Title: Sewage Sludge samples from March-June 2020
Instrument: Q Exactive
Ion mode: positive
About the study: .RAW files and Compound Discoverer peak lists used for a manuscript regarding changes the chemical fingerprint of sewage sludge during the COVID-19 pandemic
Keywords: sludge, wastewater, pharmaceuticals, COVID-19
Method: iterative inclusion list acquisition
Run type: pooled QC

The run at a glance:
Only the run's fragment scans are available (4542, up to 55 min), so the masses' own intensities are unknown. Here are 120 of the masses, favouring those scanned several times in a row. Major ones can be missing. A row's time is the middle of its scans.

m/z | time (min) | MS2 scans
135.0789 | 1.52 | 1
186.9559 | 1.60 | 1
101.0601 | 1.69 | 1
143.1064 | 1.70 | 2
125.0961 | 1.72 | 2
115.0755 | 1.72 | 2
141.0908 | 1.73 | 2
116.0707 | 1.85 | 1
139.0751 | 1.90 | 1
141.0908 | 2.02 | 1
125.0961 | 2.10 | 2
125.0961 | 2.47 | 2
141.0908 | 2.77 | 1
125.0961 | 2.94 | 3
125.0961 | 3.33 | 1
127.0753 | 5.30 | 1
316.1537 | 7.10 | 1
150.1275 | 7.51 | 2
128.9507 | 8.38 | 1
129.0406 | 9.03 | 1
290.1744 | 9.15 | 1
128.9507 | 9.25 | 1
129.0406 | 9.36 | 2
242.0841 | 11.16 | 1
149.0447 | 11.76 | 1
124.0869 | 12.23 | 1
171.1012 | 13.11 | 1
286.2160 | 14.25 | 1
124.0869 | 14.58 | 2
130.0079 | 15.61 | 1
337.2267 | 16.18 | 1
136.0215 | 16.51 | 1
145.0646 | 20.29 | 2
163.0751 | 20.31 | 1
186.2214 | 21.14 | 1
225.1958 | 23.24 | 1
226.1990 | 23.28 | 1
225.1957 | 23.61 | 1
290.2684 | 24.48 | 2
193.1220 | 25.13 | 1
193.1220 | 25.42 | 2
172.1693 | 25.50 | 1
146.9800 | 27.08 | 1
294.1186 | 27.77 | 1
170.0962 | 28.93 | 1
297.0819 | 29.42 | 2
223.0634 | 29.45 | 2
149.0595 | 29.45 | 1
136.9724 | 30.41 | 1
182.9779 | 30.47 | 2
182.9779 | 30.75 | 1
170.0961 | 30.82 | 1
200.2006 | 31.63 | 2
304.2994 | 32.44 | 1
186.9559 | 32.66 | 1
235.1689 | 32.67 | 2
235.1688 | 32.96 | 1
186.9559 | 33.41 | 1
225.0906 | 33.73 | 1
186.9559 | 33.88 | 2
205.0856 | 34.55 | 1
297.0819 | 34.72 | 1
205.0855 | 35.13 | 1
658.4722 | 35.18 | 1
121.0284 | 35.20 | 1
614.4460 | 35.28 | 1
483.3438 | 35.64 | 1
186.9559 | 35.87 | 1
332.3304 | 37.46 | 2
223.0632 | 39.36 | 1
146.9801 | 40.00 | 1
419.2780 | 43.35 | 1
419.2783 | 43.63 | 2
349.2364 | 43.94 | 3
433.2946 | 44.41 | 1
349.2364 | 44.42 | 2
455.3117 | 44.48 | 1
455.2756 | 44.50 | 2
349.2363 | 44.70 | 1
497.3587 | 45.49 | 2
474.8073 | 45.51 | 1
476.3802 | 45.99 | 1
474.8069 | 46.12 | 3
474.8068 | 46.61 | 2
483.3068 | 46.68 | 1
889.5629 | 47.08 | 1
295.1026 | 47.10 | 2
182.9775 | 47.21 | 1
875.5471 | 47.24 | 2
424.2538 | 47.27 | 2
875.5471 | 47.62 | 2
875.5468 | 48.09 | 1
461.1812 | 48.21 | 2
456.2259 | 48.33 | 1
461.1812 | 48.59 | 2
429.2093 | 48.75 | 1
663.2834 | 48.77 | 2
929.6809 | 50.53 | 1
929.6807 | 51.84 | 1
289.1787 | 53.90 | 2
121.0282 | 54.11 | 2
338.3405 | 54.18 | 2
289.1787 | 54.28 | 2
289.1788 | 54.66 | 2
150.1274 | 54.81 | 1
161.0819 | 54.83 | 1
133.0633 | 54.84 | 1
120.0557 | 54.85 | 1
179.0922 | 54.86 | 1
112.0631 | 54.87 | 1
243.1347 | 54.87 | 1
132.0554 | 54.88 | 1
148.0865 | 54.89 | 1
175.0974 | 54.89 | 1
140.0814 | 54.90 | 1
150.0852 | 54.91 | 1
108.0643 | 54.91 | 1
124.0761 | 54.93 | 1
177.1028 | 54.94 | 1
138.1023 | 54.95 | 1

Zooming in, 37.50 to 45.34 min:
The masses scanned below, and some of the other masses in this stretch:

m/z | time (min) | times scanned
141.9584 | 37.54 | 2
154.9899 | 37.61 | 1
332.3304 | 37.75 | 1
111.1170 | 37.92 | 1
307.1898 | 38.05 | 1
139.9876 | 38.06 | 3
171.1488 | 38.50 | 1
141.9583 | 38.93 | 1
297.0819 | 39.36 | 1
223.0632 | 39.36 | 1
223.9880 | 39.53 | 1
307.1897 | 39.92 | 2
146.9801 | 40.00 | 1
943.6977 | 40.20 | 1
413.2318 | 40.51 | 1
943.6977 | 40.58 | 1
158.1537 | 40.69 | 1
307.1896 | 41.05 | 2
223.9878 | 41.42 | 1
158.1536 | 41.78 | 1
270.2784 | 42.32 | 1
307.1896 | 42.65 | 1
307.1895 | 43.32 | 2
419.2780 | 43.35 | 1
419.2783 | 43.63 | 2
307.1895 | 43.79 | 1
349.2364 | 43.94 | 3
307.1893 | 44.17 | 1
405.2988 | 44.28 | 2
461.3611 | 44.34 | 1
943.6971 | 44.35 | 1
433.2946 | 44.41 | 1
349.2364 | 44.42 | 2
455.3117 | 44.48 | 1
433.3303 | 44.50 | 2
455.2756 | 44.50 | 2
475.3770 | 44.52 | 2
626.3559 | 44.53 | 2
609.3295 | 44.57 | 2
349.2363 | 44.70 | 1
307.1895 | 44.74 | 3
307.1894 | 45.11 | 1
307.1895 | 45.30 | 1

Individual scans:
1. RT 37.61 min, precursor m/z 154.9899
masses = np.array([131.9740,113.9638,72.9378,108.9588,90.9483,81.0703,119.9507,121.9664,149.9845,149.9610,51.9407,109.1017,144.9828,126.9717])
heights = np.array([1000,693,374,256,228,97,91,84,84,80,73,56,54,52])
Reads as inorganic or metal-containing ion. (p = 0.80)

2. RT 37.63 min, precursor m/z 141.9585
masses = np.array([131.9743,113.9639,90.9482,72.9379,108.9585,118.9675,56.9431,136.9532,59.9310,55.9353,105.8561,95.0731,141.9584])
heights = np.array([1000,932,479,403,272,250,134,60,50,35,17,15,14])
Reads as inorganic or metal-containing ion. (p = 0.80)

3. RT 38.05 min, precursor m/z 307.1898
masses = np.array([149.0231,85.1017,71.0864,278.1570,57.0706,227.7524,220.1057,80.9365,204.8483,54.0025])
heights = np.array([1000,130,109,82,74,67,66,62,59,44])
Ion C18H27O4+, likely [M+H]+ of C18H26O4; structure open. (p = 0.97). Class: Benzene and substituted derivatives.
Annotated peaks:
  57.0706 = C4H9+
  71.0864 = C5H11+
  85.1017 = C6H13+
  149.0231 = C8H5O3+

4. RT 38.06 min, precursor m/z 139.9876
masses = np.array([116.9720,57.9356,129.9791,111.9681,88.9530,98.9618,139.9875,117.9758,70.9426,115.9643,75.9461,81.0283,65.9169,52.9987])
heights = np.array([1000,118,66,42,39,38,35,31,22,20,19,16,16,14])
Reads as inorganic or metal-containing ion. A better scan would help confirm this. (p = 0.78)

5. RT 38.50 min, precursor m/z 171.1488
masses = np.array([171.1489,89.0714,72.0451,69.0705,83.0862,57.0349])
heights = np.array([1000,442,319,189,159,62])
Ion C9H19N2O+, likely [M+H]+ of C9H18N2O; structure open. (p = 0.95).
Annotated peaks:
  69.0705 = C5H9+
  72.0451 = C3H6NO+
  83.0862 = C6H11+
  89.0714 = C3H9N2O+
  171.1489 = precursor
Ranked candidates for C9H18N2O [M+H]+:
  3-Cyclohexyl-1,1-dimethylurea, CN(C)C(=O)NC1CCCCC1 14%
  something else 86%

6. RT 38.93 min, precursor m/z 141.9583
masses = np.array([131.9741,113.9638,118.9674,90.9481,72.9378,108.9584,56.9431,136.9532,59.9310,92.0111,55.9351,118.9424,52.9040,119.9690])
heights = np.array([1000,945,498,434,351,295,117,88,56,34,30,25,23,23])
Reads as inorganic or metal-containing ion. (p = 0.80)

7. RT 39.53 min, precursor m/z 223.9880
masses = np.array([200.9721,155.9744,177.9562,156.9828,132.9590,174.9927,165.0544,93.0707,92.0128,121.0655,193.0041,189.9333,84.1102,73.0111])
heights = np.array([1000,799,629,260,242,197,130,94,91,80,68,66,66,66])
Reads as inorganic or metal-containing ion. (p = 0.80)

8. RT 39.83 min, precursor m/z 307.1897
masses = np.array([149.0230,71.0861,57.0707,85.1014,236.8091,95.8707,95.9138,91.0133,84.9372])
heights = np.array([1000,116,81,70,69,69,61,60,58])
Ion C18H27O4+, likely [M+H]+ of C18H26O4; structure open. (p = 0.97).
Annotated peaks:
  57.0707 = C4H9+
  71.0861 = C5H11+
  85.1014 = C6H13+
  149.0230 = C8H5O3+

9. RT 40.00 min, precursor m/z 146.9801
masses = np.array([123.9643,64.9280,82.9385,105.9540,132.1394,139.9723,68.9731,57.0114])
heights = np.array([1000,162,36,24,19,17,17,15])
Probably not a sample metabolite as such: magnesium adduct ion, MgC2H4N2O2Cl+. (p = 0.69)

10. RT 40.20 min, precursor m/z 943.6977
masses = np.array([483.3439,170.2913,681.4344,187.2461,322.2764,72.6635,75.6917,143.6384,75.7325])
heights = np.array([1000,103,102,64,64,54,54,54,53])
Ion formula C58H96NaO8+; adduct and structure open. Another ion of the same compound would help confirm this.

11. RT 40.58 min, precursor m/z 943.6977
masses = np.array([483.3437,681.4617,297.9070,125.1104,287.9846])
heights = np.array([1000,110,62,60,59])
Ion formula C58H96NaO8+; adduct and structure open. Another ion of the same compound would help confirm this.

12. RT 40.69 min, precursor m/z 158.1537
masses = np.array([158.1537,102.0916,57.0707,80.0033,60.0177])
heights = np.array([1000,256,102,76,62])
Ion C9H20NO+, likely [M+H]+ of C9H19NO; structure open. (p = 0.91).
Annotated peaks:
  57.0707 = C4H9+
  102.0916 = C5H12NO+
  158.1537 = precursor
Ranked candidates for C9H19NO [M+H]+:
  N,N-dibutylformamide, CCCCN(C=O)CCCC 40%
  N-tert-butyl-2,2-dimethylpropanamide, CC(C)(C)NC(=O)C(C)(C)C 3%
  something else 57%

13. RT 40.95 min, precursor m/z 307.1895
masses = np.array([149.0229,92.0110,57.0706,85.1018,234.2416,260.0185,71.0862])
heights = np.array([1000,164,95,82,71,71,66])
Ion C18H27O4+, likely [M+H]+ of C18H26O4; structure open. (p = 0.98). Class: Benzene and substituted derivatives.
Annotated peaks:
  57.0706 = C4H9+
  71.0862 = C5H11+
  85.1018 = C6H13+
  149.0229 = C8H5O3+

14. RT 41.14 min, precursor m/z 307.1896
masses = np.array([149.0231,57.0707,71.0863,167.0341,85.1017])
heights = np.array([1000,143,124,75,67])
Ion C18H27O4+, likely [M+H]+ of C18H26O4; structure open. (p = 0.99). Class: Benzene and substituted derivatives.
Annotated peaks:
  57.0707 = C4H9+
  71.0863 = C5H11+
  85.1017 = C6H13+
  149.0231 = C8H5O3+
  167.0341 = C8H7O4+

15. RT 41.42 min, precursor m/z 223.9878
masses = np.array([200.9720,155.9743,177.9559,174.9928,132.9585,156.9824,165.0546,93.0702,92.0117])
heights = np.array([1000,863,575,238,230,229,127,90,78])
Reads as inorganic or metal-containing ion. (p = 0.80)

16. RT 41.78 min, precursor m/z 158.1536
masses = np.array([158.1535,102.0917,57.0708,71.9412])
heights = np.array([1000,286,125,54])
Ion C9H20NO+, likely [M+H]+ of C9H19NO; structure open. (p = 0.92).
Annotated peaks:
  57.0708 = C4H9+
  102.0917 = C5H12NO+
  158.1535 = precursor
Ranked candidates for C9H19NO [M+H]+:
  N-tert-butyl-2,2-dimethylpropanamide, CC(C)(C)NC(=O)C(C)(C)C 14%
  something else 86%

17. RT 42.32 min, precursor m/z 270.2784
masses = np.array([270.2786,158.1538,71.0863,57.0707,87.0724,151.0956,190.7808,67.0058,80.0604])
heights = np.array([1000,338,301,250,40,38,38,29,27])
Ion C17H36NO+, likely [M+H]+ of C17H35NO; structure open. (p = 0.96).
Annotated peaks:
  57.0707 = C4H9+
  71.0863 = C5H11+
  158.1538 = C9H20NO+
  270.2786 = precursor
Ranked candidates for C17H35NO [M+H]+:
  N,N-bis(2-ethylhexyl)formamide, CCCCC(CC)CN(C=O)CC(CC)CCCC 24%
  N,N-dioctylformamide, CCCCCCCCN(C=O)CCCCCCCC 6%
  N-octylnonanamide, CCCCCCCCNC(=O)CCCCCCCC 4%
  something else 66%

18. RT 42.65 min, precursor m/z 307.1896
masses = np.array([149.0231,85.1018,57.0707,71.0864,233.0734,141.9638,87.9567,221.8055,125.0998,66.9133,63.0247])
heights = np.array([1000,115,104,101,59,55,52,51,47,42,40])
Ion C18H27O4+, likely [M+H]+ of C18H26O4; structure open. (p = 0.97). Class: Benzene and substituted derivatives.
Annotated peaks:
  57.0707 = C4H9+
  71.0864 = C5H11+
  85.1018 = C6H13+
  149.0231 = C8H5O3+

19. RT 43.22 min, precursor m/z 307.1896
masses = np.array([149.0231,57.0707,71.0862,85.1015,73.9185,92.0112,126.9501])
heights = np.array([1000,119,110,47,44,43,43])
Ion C18H27O4+, likely [M+H]+ of C18H26O4; structure open. (p = 0.99). Class: Benzene and substituted derivatives.
Annotated peaks:
  57.0707 = C4H9+
  71.0862 = C5H11+
  85.1015 = C6H13+
  149.0231 = C8H5O3+

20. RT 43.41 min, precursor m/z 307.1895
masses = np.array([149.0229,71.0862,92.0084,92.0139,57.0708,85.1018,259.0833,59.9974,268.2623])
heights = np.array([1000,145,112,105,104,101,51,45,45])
Ion C18H27O4+, likely [M+H]+ of C18H26O4; structure open. (p = 0.98). Class: Benzene and substituted derivatives.
Annotated peaks:
  57.0708 = C4H9+
  71.0862 = C5H11+
  85.1018 = C6H13+
  149.0229 = C8H5O3+

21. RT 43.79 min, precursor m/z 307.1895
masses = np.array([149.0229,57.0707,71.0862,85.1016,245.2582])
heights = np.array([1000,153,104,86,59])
Ion C18H27O4+, likely [M+H]+ of C18H26O4; structure open. (p = 0.99).
Annotated peaks:
  57.0707 = C4H9+
  71.0862 = C5H11+
  85.1016 = C6H13+
  149.0229 = C8H5O3+

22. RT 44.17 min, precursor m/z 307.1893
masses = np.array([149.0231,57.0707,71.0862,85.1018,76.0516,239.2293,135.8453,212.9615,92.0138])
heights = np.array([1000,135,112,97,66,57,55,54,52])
Ion C18H27O4+, likely [M+H]+ of C18H26O4; structure open. (p = 0.98).
Annotated peaks:
  57.0707 = C4H9+
  71.0862 = C5H11+
  85.1018 = C6H13+
  149.0231 = C8H5O3+

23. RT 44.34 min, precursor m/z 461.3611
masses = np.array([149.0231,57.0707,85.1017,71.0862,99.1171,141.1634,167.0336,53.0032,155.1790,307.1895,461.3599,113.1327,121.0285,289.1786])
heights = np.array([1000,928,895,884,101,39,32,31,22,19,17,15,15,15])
Tentatively CC(C)CCCCCCCCOC(=O)c1ccccc1C(=O)OCCCCCCCC(C)C or a related isomer (C29H48O4, [M+H]+). (p = 0.51). Class: Benzene and substituted derivatives.
Annotated peaks:
  57.0707 = C4H9+
  71.0862 = C5H11+
  85.1017 = C6H13+
  99.1171 = C7H15+
  149.0231 = C8H5O3+
  461.3599 = precursor
Ranked candidates for C29H48O4 [M+H]+:
  CC(C)CCCCCCCCOC(=O)c1ccccc1C(=O)OCCCCCCCC(C)C 16%
  1-O-decyl 2-O-undecyl benzene-1,2-dicarboxylate, CCCCCCCCCCCOC(=O)c1ccccc1C(=O)OCCCCCCCCCC 8%
  CC(C)CCCCCCCCCCOC(=O)c1ccccc1C(=O)OCCCCCC(C)C 5%
  1-O-decyl 2-O-(9-methyldecyl) benzene-1,2-dicarboxylate, CCCCCCCCCCOC(=O)c1ccccc1C(=O)OCCCCCCCCC(C)C 4%
  2-O-(8-methylnonyl) 1-O-undecyl benzene-1,2-dicarboxylate, CCCCCCCCCCCOC(=O)c1ccccc1C(=O)OCCCCCCCC(C)C 3%
  something else 64%

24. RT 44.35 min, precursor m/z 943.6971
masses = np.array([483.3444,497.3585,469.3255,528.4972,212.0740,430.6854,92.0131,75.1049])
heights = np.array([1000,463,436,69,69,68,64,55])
Ion C58H96NaO8+, likely [2M+Na]+ of C29H48O4; structure open. (p = 0.86). Class: Benzene and substituted derivatives. Another ion of the same compound would help confirm this.
Annotated peaks:
  483.3444 = C29H48NaO4+

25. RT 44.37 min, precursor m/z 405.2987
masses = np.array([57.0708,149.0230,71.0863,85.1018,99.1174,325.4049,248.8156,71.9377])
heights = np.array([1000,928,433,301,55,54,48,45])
Ion C25H41O4+, likely [M+H]+ of C25H40O4; structure open. (p = 0.98). Class: Benzene and substituted derivatives.
Annotated peaks:
  57.0708 = C4H9+
  71.0863 = C5H11+
  85.1018 = C6H13+
  99.1174 = C7H15+
  149.0230 = C8H5O3+
Ranked candidates for C25H40O4 [M+H]+:
  1-O-heptyl 2-O-(8-methylnonyl) benzene-1,2-dicarboxylate, CCCCCCCOC(=O)c1ccccc1C(=O)OCCCCCCCC(C)C 20%
  CC(C)CCCCCCCOC(=O)c1ccccc1C(=O)OCCCCC(C)C (in silico) 10%
  CC(C)CCCCCCOC(=O)c1ccccc1C(=O)OCCCCCC(C)C 5%
  CCCCCCCCCCOC(=O)c1ccccc1C(=O)OC(C(C)C)C(C)C 4%
  something else 61%

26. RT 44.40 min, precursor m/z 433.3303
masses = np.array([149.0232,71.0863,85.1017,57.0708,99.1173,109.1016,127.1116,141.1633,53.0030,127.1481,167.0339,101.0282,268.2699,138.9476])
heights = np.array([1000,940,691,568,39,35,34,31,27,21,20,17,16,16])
Ion C27H45O4+, likely [M+H]+ of C27H44O4; structure open. (p = 0.92). Class: Benzene and substituted derivatives.
Annotated peaks:
  57.0708 = C4H9+
  71.0863 = C5H11+
  85.1017 = C6H13+
  149.0232 = C8H5O3+
Ranked candidates for C27H44O4 [M+H]+:
  CC(C)CCCCCCCOC(=O)c1ccccc1C(=O)OCCCCCCC(C)C 14%
  2-O-decyl 1-O-nonyl benzene-1,2-dicarboxylate, CCCCCCCCCCOC(=O)c1ccccc1C(=O)OCCCCCCCCC 9%
  something else 77%

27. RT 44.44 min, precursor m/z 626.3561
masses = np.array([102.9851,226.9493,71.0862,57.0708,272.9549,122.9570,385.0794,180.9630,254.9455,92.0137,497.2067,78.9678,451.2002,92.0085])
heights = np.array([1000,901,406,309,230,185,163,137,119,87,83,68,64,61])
Best ion formula, uncertain: C30H60NO6S3+. (p = 0.54).
Annotated peaks:
  57.0708 = C4H9+
  71.0862 = C5H11+
  78.9678 = CH3S2+
  102.9851 = C3H3O2S+
  122.9570 = C2H3O2S2+
  180.9630 = C4H5O4S2+
  451.2002 = C21H39O4S3+
  497.2067 = C22H41O6S3+
Ranked candidates for C30H56O6S3 [M+NH4]+:
  CCCCC(CC)COC(=O)CSSC(SCC(=O)OCC(CC)CCCC)C(=O)OCC(CC)CCCC (in silico) 13%
  something else 87%

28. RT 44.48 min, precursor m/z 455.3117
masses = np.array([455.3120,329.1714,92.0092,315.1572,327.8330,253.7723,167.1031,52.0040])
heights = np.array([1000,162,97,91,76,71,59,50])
Ion formula C27H44NaO4+; adduct and structure open. Another ion of the same compound would help confirm this.

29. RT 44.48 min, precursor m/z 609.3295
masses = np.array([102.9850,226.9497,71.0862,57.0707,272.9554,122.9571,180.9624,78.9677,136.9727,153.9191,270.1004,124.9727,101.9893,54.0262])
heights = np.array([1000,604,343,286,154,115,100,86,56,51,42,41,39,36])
Best ion formula, uncertain: C30H57O6S3+. (p = 0.57).
Annotated peaks:
  57.0707 = C4H9+
  71.0862 = C5H11+
  78.9677 = CH3S2+
  102.9850 = C3H3O2S+
  122.9571 = C2H3O2S2+
  124.9727 = C2H5O2S2+
  136.9727 = C3H5O2S2+
  180.9624 = C4H5O4S2+

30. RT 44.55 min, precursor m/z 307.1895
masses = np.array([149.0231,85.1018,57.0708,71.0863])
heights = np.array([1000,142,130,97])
Ion C18H27O4+, likely [M+H]+ of C18H26O4; structure open. (p = 0.99). Class: Benzene and substituted derivatives.
Annotated peaks:
  57.0708 = C4H9+
  71.0863 = C5H11+
  85.1018 = C6H13+
  149.0231 = C8H5O3+

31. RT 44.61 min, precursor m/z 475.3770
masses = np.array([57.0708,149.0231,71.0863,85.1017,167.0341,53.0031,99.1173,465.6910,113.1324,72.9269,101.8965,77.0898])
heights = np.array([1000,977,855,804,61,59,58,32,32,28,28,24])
Ion C30H51O4+, likely [M+H]+ of C30H50O4; structure open. (p = 0.88). Class: Benzene and substituted derivatives.
Annotated peaks:
  53.0031 = C3HO+
  57.0708 = C4H9+
  71.0863 = C5H11+
  85.1017 = C6H13+
  99.1173 = C7H15+
  149.0231 = C8H5O3+
  167.0341 = C8H7O4+
Ranked candidates for C30H50O4 [M+H]+:
  bis(9-methyldecyl) benzene-1,2-dicarboxylate, CC(C)CCCCCCCCOC(=O)c1ccccc1C(=O)OCCCCCCCCC(C)C 15%
  Diundecyl phthalate, CCCCCCCCCCCOC(=O)c1ccccc1C(=O)OCCCCCCCCCCC 7%
  bis(3,7,7-trimethyloctyl) benzene-1,2-dicarboxylate, CC(CCCC(C)(C)C)CCOC(=O)c1ccccc1C(=O)OCCC(C)CCCC(C)(C)C 5%
  something else 73%

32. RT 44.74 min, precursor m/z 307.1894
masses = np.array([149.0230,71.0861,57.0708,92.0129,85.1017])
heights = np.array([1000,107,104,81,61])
Ion C18H27O4+, likely [M+H]+ of C18H26O4; structure open. (p = 0.99). Class: Benzene and substituted derivatives.
Annotated peaks:
  57.0708 = C4H9+
  71.0861 = C5H11+
  85.1017 = C6H13+
  149.0230 = C8H5O3+

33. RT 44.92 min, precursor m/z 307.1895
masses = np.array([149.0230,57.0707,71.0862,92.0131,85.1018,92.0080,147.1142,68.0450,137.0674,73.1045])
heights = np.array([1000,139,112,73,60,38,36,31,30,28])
Ion C18H27O4+, likely [M+H]+ of C18H26O4; structure open. (p = 0.98). Class: Benzene and substituted derivatives.
Annotated peaks:
  57.0707 = C4H9+
  71.0862 = C5H11+
  85.1018 = C6H13+
  149.0230 = C8H5O3+

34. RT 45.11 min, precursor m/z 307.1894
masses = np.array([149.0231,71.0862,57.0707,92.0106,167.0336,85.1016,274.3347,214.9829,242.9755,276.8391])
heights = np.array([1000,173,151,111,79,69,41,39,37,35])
Ion C18H27O4+, likely [M+H]+ of C18H26O4; structure open. (p = 0.99). Class: Benzene and substituted derivatives.
Annotated peaks:
  57.0707 = C4H9+
  71.0862 = C5H11+
  85.1016 = C6H13+
  149.0231 = C8H5O3+
  167.0336 = C8H7O4+

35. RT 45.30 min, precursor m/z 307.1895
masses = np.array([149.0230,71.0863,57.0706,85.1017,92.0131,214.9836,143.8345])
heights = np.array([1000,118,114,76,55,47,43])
Ion C18H27O4+, likely [M+H]+ of C18H26O4; structure open. (p = 0.99). Class: Benzene and substituted derivatives.
Annotated peaks:
  57.0706 = C4H9+
  71.0863 = C5H11+
  85.1017 = C6H13+
  149.0230 = C8H5O3+

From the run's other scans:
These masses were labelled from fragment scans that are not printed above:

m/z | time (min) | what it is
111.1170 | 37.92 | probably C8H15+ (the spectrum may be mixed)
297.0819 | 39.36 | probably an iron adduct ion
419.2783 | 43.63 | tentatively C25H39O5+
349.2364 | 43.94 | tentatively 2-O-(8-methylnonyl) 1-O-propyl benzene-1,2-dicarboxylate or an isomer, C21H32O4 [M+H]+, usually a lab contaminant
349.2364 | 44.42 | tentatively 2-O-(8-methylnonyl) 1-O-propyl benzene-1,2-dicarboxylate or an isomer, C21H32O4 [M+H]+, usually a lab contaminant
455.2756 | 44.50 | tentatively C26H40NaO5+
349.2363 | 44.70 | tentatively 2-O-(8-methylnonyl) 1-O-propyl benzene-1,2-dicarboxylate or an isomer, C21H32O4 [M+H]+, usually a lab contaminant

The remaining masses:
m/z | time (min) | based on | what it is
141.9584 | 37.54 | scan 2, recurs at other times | probably an inorganic or metal-containing ion (perhaps background, or a peak's tail)
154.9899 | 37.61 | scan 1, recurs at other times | probably an inorganic or metal-containing ion (perhaps background, or a peak's tail)
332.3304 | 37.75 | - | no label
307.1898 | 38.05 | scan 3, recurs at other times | probably C18H26O4 [M+H]+ (perhaps background, or a peak's tail)
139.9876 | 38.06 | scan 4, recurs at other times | probably an inorganic or metal-containing ion (perhaps background, or a peak's tail)
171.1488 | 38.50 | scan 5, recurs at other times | probably C9H18N2O [M+H]+ (perhaps background, or a peak's tail)
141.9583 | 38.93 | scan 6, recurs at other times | probably an inorganic or metal-containing ion (perhaps background, or a peak's tail)
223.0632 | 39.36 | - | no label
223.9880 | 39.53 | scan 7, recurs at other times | probably an inorganic or metal-containing ion (perhaps background, or a peak's tail)
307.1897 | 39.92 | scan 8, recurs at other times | probably C18H26O4 [M+H]+ (perhaps background, or a peak's tail)
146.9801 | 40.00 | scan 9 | probably a magnesium adduct ion
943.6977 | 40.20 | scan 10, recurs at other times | probably C58H96NaO8+ (perhaps background, or a peak's tail)
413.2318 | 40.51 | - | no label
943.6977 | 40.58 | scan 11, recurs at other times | probably C58H96NaO8+ (perhaps background, or a peak's tail)
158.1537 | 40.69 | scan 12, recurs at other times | probably C9H19NO [M+H]+ (perhaps background, or a peak's tail)
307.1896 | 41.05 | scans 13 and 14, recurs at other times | probably C18H26O4 [M+H]+ (perhaps background, or a peak's tail)
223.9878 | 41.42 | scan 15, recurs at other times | probably an inorganic or metal-containing ion (perhaps background, or a peak's tail)
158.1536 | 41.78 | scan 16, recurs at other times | probably C9H19NO [M+H]+ (perhaps background, or a peak's tail)
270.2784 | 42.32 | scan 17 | probably C17H35NO [M+H]+
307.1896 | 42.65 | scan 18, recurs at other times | probably C18H26O4 [M+H]+ (perhaps background, or a peak's tail)
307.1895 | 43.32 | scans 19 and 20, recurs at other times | probably C18H26O4 [M+H]+ (perhaps background, or a peak's tail)
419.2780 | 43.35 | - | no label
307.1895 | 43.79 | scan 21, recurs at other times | probably C18H26O4 [M+H]+ (perhaps background, or a peak's tail)
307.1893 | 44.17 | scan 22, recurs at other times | probably C18H26O4 [M+H]+ (perhaps background, or a peak's tail)
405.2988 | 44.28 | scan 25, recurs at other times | probably C25H40O4 [M+H]+ (perhaps background, or a peak's tail)
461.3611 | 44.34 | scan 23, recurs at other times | tentatively CC(C)CCCCCCCCOC(=O)c1ccccc1C(=O)OCCCCCCCC(C)C or an isomer, C29H48O4 [M+H]+, usually a lab contaminant (perhaps background, or a peak's tail)
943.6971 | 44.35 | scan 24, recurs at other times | probably C29H48O4 [2M+Na]+ (perhaps background, or a peak's tail)
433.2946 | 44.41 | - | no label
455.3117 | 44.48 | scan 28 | probably C27H44NaO4+
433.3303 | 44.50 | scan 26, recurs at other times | probably C27H44O4 [M+H]+ (perhaps background, or a peak's tail)
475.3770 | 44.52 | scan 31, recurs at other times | probably C30H50O4 [M+H]+ (perhaps background, or a peak's tail)
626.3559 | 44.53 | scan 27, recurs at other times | tentatively C30H60NO6S3+ (perhaps background, or a peak's tail)
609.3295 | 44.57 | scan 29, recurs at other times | tentatively C30H57O6S3+ (perhaps background, or a peak's tail)
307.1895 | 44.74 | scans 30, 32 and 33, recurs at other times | probably C18H26O4 [M+H]+ (perhaps background, or a peak's tail)
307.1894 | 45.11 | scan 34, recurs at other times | probably C18H26O4 [M+H]+ (perhaps background, or a peak's tail)
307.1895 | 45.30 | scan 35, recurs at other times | probably C18H26O4 [M+H]+ (perhaps background, or a peak's tail)